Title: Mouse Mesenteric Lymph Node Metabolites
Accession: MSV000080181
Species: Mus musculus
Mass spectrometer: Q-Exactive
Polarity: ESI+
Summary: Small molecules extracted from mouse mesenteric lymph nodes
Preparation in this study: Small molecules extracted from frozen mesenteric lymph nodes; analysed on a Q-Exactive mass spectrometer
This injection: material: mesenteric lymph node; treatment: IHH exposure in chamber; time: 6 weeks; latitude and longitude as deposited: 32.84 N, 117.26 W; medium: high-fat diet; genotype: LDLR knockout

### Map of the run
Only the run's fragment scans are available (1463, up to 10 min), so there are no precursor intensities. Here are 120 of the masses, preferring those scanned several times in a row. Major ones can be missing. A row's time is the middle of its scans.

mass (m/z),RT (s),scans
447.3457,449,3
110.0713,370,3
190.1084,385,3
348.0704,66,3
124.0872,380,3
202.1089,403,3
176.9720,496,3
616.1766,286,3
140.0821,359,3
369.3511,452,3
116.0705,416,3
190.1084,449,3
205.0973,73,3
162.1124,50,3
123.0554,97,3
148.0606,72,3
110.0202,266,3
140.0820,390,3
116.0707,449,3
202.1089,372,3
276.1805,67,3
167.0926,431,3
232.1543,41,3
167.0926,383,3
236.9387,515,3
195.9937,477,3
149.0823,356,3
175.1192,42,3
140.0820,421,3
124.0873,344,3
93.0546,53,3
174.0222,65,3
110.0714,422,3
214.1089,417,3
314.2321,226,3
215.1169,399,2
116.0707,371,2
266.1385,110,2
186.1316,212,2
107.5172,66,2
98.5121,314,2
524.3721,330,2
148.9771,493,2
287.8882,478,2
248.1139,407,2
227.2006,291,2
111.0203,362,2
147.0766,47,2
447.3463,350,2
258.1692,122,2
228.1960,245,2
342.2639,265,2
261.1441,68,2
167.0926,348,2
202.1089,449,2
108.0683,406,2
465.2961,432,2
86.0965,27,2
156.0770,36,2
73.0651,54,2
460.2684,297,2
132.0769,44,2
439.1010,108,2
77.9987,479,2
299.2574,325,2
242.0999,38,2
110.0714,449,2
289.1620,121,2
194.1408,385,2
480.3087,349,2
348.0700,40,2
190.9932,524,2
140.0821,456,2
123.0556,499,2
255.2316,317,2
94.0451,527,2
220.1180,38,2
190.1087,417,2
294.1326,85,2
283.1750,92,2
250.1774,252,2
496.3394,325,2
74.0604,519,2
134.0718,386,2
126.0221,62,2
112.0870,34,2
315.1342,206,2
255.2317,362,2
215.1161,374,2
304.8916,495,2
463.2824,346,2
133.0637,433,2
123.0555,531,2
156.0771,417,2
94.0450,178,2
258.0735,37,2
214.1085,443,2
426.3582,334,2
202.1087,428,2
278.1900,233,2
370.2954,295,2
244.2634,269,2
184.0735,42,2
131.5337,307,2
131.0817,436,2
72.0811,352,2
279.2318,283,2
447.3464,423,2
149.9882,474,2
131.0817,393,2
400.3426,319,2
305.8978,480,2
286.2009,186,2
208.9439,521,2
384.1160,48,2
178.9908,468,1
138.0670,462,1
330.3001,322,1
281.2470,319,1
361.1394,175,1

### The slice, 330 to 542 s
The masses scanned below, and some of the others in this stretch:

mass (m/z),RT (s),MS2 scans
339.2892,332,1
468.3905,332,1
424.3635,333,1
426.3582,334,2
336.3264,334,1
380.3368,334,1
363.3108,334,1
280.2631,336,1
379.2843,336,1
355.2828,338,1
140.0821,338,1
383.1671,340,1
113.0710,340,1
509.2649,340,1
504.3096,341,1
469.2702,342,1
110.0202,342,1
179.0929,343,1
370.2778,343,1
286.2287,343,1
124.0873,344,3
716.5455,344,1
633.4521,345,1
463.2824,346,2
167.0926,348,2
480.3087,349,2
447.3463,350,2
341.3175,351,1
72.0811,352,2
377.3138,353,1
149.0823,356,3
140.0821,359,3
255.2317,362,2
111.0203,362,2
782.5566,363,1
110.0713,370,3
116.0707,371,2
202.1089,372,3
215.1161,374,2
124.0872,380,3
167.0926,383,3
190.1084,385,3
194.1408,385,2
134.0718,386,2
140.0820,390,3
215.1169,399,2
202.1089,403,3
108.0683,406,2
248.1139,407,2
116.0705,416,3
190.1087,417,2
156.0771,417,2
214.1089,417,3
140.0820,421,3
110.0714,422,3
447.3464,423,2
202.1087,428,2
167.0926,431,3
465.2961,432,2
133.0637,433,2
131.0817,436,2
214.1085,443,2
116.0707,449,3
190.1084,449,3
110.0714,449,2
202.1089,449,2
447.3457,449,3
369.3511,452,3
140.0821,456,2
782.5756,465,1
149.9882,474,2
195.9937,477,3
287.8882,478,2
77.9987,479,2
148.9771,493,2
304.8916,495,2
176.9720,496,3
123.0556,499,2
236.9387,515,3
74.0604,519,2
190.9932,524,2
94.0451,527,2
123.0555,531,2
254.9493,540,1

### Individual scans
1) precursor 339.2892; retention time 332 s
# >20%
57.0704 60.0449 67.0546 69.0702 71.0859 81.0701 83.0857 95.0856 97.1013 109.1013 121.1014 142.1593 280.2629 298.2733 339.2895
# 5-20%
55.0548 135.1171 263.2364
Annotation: The ion is C21H39O3+. May be an in-source fragment. Confidence 0.94.
Peaks: 339.2895 = precursor | 263.2364 = C18H31O+ (loss of C3H8O2) | 135.1171 = C10H15+ | 121.1014 = C9H13+ | 109.1013 = C8H13+ | 97.1013 = C7H13+ | 95.0856 = C7H11+ | 83.0857 = C6H11+ | 81.0701 = C6H9+ | 71.0859 = C5H11+ | 69.0702 = C5H9+ | 67.0546 = C5H7+ | 57.0704 = C4H9+ | 55.0548 = C4H7+

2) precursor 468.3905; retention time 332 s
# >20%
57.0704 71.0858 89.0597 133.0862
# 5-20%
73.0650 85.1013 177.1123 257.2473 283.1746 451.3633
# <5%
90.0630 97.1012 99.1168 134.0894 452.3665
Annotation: Tentatively Hexaethylene glycol monododecyl ether, CCCCCCCCCCCCOCCOCCOCCOCCOCCOCCO or a related isomer (C24H50O7, [M+NH4]+). Confidence 0.57.
Peaks: 451.3633 = C24H51O7+ (loss of NH3) | 283.1746 = C12H27O7+ | 257.2473 = C16H33O2+ | 85.1013 = C6H13+ | 73.0650 = C4H9O+ | 71.0858 = C5H11+ | 57.0704 = C4H9+

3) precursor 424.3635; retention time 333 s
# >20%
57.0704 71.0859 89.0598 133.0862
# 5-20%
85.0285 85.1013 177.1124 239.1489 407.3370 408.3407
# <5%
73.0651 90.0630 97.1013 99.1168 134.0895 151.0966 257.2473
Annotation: Tentatively Laureth-5, CCCCCCCCCCCCOCCOCCOCCOCCOCCO or a related isomer (C22H46O6, [M+NH4]+). Confidence 0.69.
Peaks: 407.3370 = C22H47O6+ (loss of NH3) | 239.1489 = C10H23O6+ | 151.0966 = C6H15O4+ | 85.1013 = C6H13+ | 85.0285 = C4H5O2+ | 73.0651 = C4H9O+ | 71.0859 = C5H11+ | 57.0704 = C4H9+

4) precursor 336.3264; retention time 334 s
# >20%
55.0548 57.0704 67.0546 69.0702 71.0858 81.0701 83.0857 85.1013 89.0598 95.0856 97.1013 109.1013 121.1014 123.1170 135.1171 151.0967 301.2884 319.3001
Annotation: Tentatively the lipid FA 22:2 amide (C22H41NO, [M+H]+). Confidence 0.61.
Peaks: 319.3001 = C22H39O+ (loss of NH3) | 301.2884 = C22H37+ (loss of H2O + NH3) | 135.1171 = C10H15+ | 123.1170 = C9H15+ | 121.1014 = C9H13+ | 109.1013 = C8H13+ | 97.1013 = C7H13+ | 95.0856 = C7H11+ | 85.1013 = C6H13+ | 83.0857 = C6H11+ | 81.0701 = C6H9+ | 71.0858 = C5H11+ | 69.0702 = C5H9+ | 67.0546 = C5H7+ | 57.0704 = C4H9+ | 55.0548 = C4H7+

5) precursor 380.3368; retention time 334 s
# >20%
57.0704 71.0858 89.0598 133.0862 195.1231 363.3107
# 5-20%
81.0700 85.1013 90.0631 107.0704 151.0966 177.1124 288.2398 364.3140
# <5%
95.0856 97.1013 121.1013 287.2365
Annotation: [M+NH4]+ of C20H42O5; probably 3,6,9,12-Tetraoxatetracosan-1-ol, CCCCCCCCCCCCOCCOCCOCCOCCO or a near isomer. Confidence 0.78.
Peaks: 363.3107 = C20H43O5+ (loss of NH3) | 195.1231 = C8H19O5+ | 151.0966 = C6H15O4+ | 121.1013 = C9H13+ | 107.0704 = C4H11O3+ | 97.1013 = C7H13+ | 95.0856 = C7H11+ | 85.1013 = C6H13+ | 81.0700 = C6H9+ | 71.0858 = C5H11+ | 57.0704 = C4H9+

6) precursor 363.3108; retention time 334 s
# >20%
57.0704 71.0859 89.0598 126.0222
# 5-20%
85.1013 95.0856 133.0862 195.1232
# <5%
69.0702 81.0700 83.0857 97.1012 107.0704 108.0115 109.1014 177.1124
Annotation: Elutes with scan 5, and together they fit one molecule, C20H42O5, as [M+NH4]+ there and [M+H]+ here. So this ion is probably C20H43O5+.
Possible structures for C20H42O5 [M+H]+ (probability): 3,6,9,12-Tetraoxatetracosan-1-ol, CCCCCCCCCCCCOCCOCCOCCOCCO (27%) | something else (73%)
Peaks: 195.1232 = C8H19O5+ | 107.0704 = C4H11O3+ | 95.0856 = C7H11+ | 85.1013 = C6H13+ | 83.0857 = C6H11+ | 81.0700 = C6H9+ | 71.0859 = C5H11+ | 57.0704 = C4H9+

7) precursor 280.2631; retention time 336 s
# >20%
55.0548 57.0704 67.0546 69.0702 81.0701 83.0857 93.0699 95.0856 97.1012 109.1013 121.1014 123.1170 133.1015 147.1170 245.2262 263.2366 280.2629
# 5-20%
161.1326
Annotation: Tentatively the lipid FA 18:2 amide (C18H33NO, [M+H]+). Confidence 0.66.
Peaks: 280.2629 = precursor | 263.2366 = C18H31O+ (loss of NH3) | 245.2262 = C18H29+ (loss of H2O + NH3) | 147.1170 = C11H15+ | 133.1015 = C10H13+ | 123.1170 = C9H15+ | 121.1014 = C9H13+ | 109.1013 = C8H13+ | 97.1012 = C7H13+ | 95.0856 = C7H11+ | 93.0699 = C7H9+ | 83.0857 = C6H11+ | 81.0701 = C6H9+ | 69.0702 = C5H9+ | 67.0546 = C5H7+ | 57.0704 = C4H9+ | 55.0548 = C4H7+

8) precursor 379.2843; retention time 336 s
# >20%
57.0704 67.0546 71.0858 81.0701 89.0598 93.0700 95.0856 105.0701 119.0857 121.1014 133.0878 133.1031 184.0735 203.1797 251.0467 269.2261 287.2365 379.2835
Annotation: Low-mass fragments fit 121.1014 C9H13+, 119.0857 C9H11+, 105.0701 C8H9+, 95.0856 C7H11+, 93.0700 C7H9+, 89.0598 C4H9O2+, 81.0701 C6H9+, 71.0858 C5H11+, 67.0546 C5H7+, 57.0704 C4H9+. Possible markers: 89.0598 (polyethylene glycol unit). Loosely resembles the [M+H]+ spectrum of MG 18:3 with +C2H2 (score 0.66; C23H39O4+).

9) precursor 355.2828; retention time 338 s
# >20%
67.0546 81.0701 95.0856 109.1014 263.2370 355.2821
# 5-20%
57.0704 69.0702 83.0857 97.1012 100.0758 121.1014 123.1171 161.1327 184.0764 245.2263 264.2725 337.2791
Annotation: Low-mass fragments fit 123.1171 C9H15+, 121.1014 C9H13+, 109.1014 C8H13+, 97.1012 C7H13+, 95.0856 C7H11+, 83.0857 C6H11+, 81.0701 C6H9+, 69.0702 C5H9+, 67.0546 C5H7+, 57.0704 C4H9+.

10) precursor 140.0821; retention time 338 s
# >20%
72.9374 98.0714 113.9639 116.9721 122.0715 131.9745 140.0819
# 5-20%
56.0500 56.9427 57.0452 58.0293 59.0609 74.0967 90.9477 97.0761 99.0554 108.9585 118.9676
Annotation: C6H10N3O+; most likely C6H9N3O as [M+H]+. No structure assigned.

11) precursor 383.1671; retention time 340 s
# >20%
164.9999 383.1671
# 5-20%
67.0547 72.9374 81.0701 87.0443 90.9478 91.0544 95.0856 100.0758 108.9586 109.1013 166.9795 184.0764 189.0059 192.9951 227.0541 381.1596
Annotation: Likely iron adduct ion: FeC14H35N2O4S+. Confidence 0.77.

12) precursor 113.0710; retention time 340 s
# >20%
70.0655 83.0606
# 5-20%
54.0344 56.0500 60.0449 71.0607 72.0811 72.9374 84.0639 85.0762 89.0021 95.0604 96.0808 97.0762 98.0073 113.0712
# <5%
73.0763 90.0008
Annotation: C5H9N2O+; most likely C5H8N2O as [M+H]+. No structure assigned. Confidence 0.78.
Peaks: 113.0712 = precursor | 95.0604 = C5H7N2+ (loss of H2O) | 85.0762 = C4H9N2+ (loss of CO) | 83.0606 = C4H7N2+ (loss of CH2O) | 71.0607 = C3H7N2+ (loss of C2H2O) | 70.0655 = C4H8N+ (loss of HNCO) | 60.0449 = C2H6NO+ (loss of C3H3N) | 56.0500 = C3H6N+ (loss of C2H3NO) | 54.0344 = C3H4N+ (loss of C2H5NO)

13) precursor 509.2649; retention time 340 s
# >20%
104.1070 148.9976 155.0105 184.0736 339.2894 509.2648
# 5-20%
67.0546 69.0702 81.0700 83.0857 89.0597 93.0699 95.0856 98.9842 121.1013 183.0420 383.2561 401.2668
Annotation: C25H43NaO7P+; most likely C25H43O7P as [M+Na]+. No structure assigned. Confidence 0.90.
Possible structures for C25H43O7P [M+Na]+ (probability): CCCCCC=CCC=CCC=CCC=CCCCC(=O)OCC(O)COP(=O)(O)OCC (in silico) (16%) | something else (84%)
Peaks: 509.2648 = precursor | 148.9976 = C2H7NaO4P+ | 121.1013 = C9H13+ | 95.0856 = C7H11+ | 93.0699 = C7H9+ | 83.0857 = C6H11+ | 81.0700 = C6H9+ | 69.0702 = C5H9+ | 67.0546 = C5H7+

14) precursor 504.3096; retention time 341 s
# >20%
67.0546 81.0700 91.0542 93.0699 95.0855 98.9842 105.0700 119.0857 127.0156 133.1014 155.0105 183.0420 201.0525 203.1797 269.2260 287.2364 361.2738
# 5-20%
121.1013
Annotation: Appears at about the same time as scan 13, and together they fit one molecule, C25H43O7P, as [M+Na]+ there and [M+NH4]+ here. The ion is then C25H47NO7P+.
Possible structures for C25H43O7P [M+NH4]+ (probability): CCCCCC=CCC=CCC=CCC=CCCCC(=O)OCC(O)COP(=O)(O)OCC (in silico) (17%) | CCCCCC=CCC=CCC=CCC=CCCCC(=O)OC(CO)COP(=O)(O)OCC (in silico) (4%) | something else (79%)
Peaks: 361.2738 = C23H37O3+ | 287.2364 = C20H31O+ | 269.2260 = C20H29+ | 203.1797 = C15H23+ | 201.0525 = C5H14O6P+ | 183.0420 = C5H12O5P+ | 155.0105 = C3H8O5P+ | 133.1014 = C10H13+ | 127.0156 = C2H8O4P+ | 121.1013 = C9H13+ | 119.0857 = C9H11+ | 105.0700 = C8H9+ | 98.9842 = H4O4P+ | 95.0855 = C7H11+ | 93.0699 = C7H9+ | 91.0542 = C7H7+ | 81.0700 = C6H9+ | 67.0546 = C5H7+

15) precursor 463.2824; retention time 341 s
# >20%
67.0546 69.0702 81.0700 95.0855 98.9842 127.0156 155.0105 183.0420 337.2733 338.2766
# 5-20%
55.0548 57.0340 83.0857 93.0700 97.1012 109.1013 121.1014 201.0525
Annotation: Tentatively CCCCCC=CCC=CCCCCCCCC(=O)OCC(O)COP(=O)(O)OCC or a related isomer (C23H43O7P, [M+H]+). Confidence 0.60. Class: Glycerophospholipids.
Peaks: 337.2733 = C21H37O3+ | 201.0525 = C5H14O6P+ | 183.0420 = C5H12O5P+ | 155.0105 = C3H8O5P+ | 127.0156 = C2H8O4P+ | 121.1014 = C9H13+ | 109.1013 = C8H13+ | 98.9842 = H4O4P+ | 97.1012 = C7H13+ | 95.0855 = C7H11+ | 93.0700 = C7H9+ | 83.0857 = C6H11+ | 81.0700 = C6H9+ | 69.0702 = C5H9+ | 67.0546 = C5H7+ | 57.0340 = C3H5O+ | 55.0548 = C4H7+

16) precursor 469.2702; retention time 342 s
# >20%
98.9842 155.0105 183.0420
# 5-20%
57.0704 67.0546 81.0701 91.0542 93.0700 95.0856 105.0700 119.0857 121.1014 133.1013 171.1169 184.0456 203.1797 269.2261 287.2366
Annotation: Tentative composition C25H42O6P+. This ion alone may not settle the call. Confidence 0.87.
Peaks: 287.2366 = C20H31O+ | 269.2261 = C20H29+ | 203.1797 = C15H23+ | 183.0420 = C5H12O5P+ | 171.1169 = C13H15+ | 155.0105 = C3H8O5P+ | 133.1013 = C10H13+ | 121.1014 = C9H13+ | 119.0857 = C9H11+ | 105.0700 = C8H9+ | 98.9842 = H4O4P+ | 95.0856 = C7H11+ | 93.0700 = C7H9+ | 91.0542 = C7H7+ | 81.0701 = C6H9+ | 67.0546 = C5H7+ | 57.0704 = C4H9+

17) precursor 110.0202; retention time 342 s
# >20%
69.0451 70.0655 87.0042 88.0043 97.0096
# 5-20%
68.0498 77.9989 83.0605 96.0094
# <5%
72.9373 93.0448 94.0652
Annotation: Not annotated.

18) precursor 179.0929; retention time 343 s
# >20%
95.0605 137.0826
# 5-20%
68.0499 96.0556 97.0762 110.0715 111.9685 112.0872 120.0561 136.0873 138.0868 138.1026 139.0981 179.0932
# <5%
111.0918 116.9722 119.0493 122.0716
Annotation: C8H11N4O+; most likely C8H10N4O as [M+H]+. No structure assigned. Confidence 0.85.
Peaks: 179.0932 = precursor | 137.0826 = C6H9N4+ (loss of C2H2O) | 136.0873 = C7H10N3+ (loss of HNCO) | 122.0716 = C6H8N3+ (loss of C2H3NO) | 120.0561 = C6H6N3+ (loss of C2H5NO) | 112.0872 = C5H10N3+ (loss of C3HNO) | 110.0715 = C5H8N3+ (loss of C3H3NO) | 97.0762 = C5H9N2+ (loss of C3H2N2O) | 96.0556 = C4H6N3+ (loss of C4H5NO) | 95.0605 = C5H7N2+ (loss of C3H4N2O) | 68.0499 = C4H6N+

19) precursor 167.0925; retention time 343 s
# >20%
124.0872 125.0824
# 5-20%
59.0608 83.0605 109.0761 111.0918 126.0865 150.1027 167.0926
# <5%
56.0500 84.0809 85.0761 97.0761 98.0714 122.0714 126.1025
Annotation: C7H11N4O+; most likely C7H10N4O as [M+H]+. No structure assigned. Confidence 0.90.
Possible structures for C7H10N4O [M+H]+ (probability): CC(=O)Nc1nc(C)nc(C)n1 (in silico) (9%) | CC(=O)Nc1nnc(C)c(C)n1 (in silico) (5%) | N-(4-amino-2-methylpyrimidin-5-yl)acetamide, CC(=O)Nc1cnc(C)nc1N (4%) | something else (82%)
Peaks: 167.0926 = precursor | 125.0824 = C5H9N4+ (loss of C2H2O) | 124.0872 = C6H10N3+ (loss of HNCO) | 122.0714 = C6H8N3+ (loss of CH3NO) | 111.0918 = C6H11N2+ (loss of CN2O) | 109.0761 = C6H9N2+ (loss of CH2N2O) | 85.0761 = C4H9N2+ (loss of C3H2N2O) | 83.0605 = C4H7N2+ (loss of C3H4N2O) | 59.0608 = C2H7N2+

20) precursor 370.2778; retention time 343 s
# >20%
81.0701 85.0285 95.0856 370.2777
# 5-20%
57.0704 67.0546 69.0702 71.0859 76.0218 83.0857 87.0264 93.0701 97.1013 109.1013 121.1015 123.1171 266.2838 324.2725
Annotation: Tentative composition C17H40NO7+. The call may need more than this one scan. Confidence 0.55.
Peaks: 370.2777 = precursor | 123.1171 = C9H15+ | 121.1015 = C9H13+ | 109.1013 = C8H13+ | 97.1013 = C7H13+ | 95.0856 = C7H11+ | 93.0701 = C7H9+ | 85.0285 = C4H5O2+ | 83.0857 = C6H11+ | 81.0701 = C6H9+ | 71.0859 = C5H11+ | 69.0702 = C5H9+ | 67.0546 = C5H7+ | 57.0704 = C4H9+

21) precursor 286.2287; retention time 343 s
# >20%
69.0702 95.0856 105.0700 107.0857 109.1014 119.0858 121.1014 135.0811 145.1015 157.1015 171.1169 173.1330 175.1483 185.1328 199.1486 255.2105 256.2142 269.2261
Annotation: Low-mass fragments fit 173.1330 C13H17+, 171.1169 C13H15+, 157.1015 C12H13+, 145.1015 C11H13+, 121.1014 C9H13+, 119.0858 C9H11+, 109.1014 C8H13+, 107.0857 C8H11+, 105.0700 C8H9+, 95.0856 C7H11+, 69.0702 C5H9+.

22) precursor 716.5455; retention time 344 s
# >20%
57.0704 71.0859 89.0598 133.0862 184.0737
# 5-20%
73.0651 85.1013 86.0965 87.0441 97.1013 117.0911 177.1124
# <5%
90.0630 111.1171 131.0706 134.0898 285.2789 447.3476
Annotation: Low-mass fragments fit 97.1013 C7H13+, 89.0598 C4H9O2+, 87.0441 C4H7O2+, 86.0965 C5H12N+, 85.1013 C6H13+, 71.0859 C5H11+, 57.0704 C4H9+. Possible markers: 89.0598 (polyethylene glycol unit).

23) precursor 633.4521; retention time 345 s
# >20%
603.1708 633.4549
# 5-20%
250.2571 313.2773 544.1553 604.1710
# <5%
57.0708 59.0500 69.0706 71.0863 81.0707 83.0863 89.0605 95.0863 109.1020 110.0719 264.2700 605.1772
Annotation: The ion is C32H66NaO10+. This ion alone may not settle the call.

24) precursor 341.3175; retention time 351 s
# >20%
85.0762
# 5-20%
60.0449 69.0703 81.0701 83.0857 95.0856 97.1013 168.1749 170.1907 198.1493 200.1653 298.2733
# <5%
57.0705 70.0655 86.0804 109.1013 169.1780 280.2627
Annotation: Candidate ion formulas, none certain: C20H41N2O2+, score 0.85. The first would be C20H40N2O2 as [M+H]+. Under C20H41N2O2+: fragment formulas: 298.2733 C18H36NO2+, 280.2627 C18H34NO+, 200.1653 C11H22NO2+, 198.1493 C11H20NO2+, 170.1907 C11H24N+, 168.1749 C11H22N+, 109.1013 C8H13+, 97.1013 C7H13+, 95.0856 C7H11+, 85.0762 C4H9N2+, 83.0857 C6H11+, 81.0701 C6H9+, 70.0655 C4H8N+, 69.0703 C5H9+, 60.0449 C2H6NO+, 57.0705 C4H9+.

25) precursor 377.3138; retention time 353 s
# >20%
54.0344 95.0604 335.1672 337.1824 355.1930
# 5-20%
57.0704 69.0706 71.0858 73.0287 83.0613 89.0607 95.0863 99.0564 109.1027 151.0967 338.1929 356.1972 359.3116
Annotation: Low-mass fragments fit 99.0564 C4H7N2O+, 95.0863 C7H11+, 95.0604 C5H7N2+, 89.0607 C4H9O2+, 83.0613 C4H7N2+, 73.0287 C3H5O2+, 71.0858 C5H11+, 69.0706 C5H9+, 57.0704 C4H9+, 54.0344 C3H4N+. Possible markers: 89.0607 (polyethylene glycol unit).

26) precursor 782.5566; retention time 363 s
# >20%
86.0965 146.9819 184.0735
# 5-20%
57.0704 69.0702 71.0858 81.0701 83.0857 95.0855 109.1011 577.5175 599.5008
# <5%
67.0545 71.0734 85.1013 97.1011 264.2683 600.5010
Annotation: Low-mass fragments fit 109.1011 C8H13+, 95.0855 C7H11+, 86.0965 C5H12N+, 83.0857 C6H11+, 81.0701 C6H9+, 71.0858 C5H11+, 69.0702 C5H9+, 57.0704 C4H9+.

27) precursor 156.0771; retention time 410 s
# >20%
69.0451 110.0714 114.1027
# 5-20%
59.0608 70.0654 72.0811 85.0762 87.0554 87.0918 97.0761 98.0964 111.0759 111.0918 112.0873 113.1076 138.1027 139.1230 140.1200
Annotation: Tentatively histidine, NC(Cc1c[nH]cn1)C(=O)O (C6H9N3O2, [M+H]+). Confidence 0.63.
Possible structures for C6H9N3O2 [M+H]+ (probability): histidine, NC(Cc1c[nH]cn1)C(=O)O (63%) | something else (37%)
Peaks: 112.0873 = C5H10N3+ (loss of CO2) | 110.0714 = C5H8N3+ (loss of CH2O2) | 97.0761 = C5H9N2+ (loss of CHNO2) | 87.0554 = C3H7N2O+ (loss of C3H3NO) | 85.0762 = C4H9N2+ (loss of C2HNO2) | 72.0811 = C4H10N+ (loss of C2N2O2) | 70.0654 = C4H8N+ (loss of C2H2N2O2) | 69.0451 = C3H5N2+ (loss of C3H5NO2) | 59.0608 = C2H7N2+ (loss of C4H3NO2)

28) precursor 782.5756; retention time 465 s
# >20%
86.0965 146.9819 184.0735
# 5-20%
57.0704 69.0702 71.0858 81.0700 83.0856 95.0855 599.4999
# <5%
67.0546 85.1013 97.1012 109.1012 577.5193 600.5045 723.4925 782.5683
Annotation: Low-mass fragments fit 95.0855 C7H11+, 86.0965 C5H12N+, 83.0856 C6H11+, 81.0700 C6H9+, 71.0858 C5H11+, 69.0702 C5H9+, 57.0704 C4H9+.

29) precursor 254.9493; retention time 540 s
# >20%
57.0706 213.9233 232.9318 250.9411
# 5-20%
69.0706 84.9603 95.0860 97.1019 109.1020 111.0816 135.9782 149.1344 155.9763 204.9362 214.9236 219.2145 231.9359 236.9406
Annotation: Likely iron adduct ion: FeC4H9NO6S+. Confidence 0.72.

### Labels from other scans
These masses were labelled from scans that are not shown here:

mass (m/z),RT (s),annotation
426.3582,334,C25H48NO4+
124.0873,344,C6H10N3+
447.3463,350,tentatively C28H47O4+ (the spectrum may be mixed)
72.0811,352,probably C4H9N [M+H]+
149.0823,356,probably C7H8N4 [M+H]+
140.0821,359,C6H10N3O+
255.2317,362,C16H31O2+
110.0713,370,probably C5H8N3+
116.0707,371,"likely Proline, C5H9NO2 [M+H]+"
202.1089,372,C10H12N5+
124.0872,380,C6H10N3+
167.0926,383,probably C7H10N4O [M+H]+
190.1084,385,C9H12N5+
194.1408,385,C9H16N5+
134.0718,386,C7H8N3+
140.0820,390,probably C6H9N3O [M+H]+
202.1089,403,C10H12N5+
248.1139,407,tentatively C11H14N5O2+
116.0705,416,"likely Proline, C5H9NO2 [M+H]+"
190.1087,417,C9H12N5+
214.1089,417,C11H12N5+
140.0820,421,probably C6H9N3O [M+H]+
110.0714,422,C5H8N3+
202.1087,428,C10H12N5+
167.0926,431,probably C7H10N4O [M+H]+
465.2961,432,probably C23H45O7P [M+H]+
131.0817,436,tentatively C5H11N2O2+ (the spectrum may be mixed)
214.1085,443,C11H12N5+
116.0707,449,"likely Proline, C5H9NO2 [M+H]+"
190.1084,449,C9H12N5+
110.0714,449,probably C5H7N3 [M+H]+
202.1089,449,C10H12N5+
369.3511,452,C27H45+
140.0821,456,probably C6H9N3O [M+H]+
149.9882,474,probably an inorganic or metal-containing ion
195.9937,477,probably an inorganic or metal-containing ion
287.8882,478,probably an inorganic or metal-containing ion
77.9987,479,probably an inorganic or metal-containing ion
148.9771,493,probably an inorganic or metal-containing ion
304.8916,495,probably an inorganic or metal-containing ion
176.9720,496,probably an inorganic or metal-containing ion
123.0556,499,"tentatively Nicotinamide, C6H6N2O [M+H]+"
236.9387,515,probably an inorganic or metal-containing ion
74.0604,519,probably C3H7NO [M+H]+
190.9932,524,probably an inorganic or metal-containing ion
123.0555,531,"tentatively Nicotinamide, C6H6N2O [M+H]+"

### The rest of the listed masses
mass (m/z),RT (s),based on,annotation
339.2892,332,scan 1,probably C21H39O3+
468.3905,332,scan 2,"tentatively Hexaethylene glycol monododecyl ether or an isomer, C24H50O7 [M+NH4]+, usually a lab contaminant"
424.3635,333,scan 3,"tentatively Laureth-5 or an isomer, C22H46O6 [M+NH4]+, usually a lab contaminant"
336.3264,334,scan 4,"tentatively FA 22:2 amide, C22H41NO [M+H]+, usually a lab contaminant"
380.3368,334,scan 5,"likely 3,6,9,12-Tetraoxatetracosan-1-ol or an isomer, C20H42O5 [M+NH4]+, usually a lab contaminant"
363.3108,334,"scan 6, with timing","probably [M+H]+ of the molecule that gives 380.3368 (likely 3,6,9,12-Tetraoxatetracosan-1-ol or an isomer), usually a lab contaminant"
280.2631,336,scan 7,"tentatively FA 18:2 amide, C18H33NO [M+H]+"
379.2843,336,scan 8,not assigned
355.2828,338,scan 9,not assigned
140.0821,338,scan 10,probably C6H9N3O [M+H]+
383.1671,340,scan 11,probably an iron adduct ion
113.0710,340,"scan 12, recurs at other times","probably C5H8N2O [M+H]+ (perhaps background, or a peak's tail)"
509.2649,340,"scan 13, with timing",probably [M+Na]+ of the molecule that gives 504.3096 (C25H43O7P)
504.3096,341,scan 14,probably C25H43O7P [M+NH4]+
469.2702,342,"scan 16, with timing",probably [M+H-H2O]+ of the molecule that gives 504.3096 (C25H43O7P)
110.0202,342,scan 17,not assigned
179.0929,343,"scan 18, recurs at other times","probably C8H10N4O [M+H]+ (perhaps background, or a peak's tail)"
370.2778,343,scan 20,tentatively C17H40NO7+
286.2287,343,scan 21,not assigned
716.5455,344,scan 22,not assigned
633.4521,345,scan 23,probably C32H66NaO10+
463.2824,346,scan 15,"tentatively CCCCCC=CCC=CCCCCCCCC(=O)OCC(O)COP(=O)(O)OCC or an isomer, C23H43O7P [M+H]+"
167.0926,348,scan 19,probably C7H10N4O [M+H]+
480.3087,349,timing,probably [M+NH4]+ of the molecule that gives 463.2824 (tentatively CCCCCC=CCC=CCCCCCCCC(=O)OCC(O)COP(=O)(O)OCC or an isomer)
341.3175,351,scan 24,not assigned
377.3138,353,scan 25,not assigned
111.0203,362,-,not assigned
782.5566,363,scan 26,not assigned
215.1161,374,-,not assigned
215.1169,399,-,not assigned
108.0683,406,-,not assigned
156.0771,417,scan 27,"tentatively histidine, C6H9N3O2 [M+H]+"
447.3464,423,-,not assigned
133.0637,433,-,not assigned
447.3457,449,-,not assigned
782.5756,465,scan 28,not assigned
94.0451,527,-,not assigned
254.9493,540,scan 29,probably an iron adduct ion

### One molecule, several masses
- At 334 s, 2 masses probably come from one molecule, likely 3,6,9,12-Tetraoxatetracosan-1-ol or an isomer (C20H42O5), usually a lab contaminant: 380.3368 [M+NH4]+ and 363.3108 [M+H]+.
- At 341 s, 3 masses probably come from one molecule, C25H43O7P: 504.3096 [M+NH4]+, 509.2649 [M+Na]+ and 469.2702 [M+H-H2O]+.
- At 346 s, 2 masses probably come from one molecule, tentatively CCCCCC=CCC=CCCCCCCCC(=O)OCC(O)COP(=O)(O)OCC or an isomer (C23H43O7P): 463.2824 [M+H]+ and 480.3087 [M+NH4]+.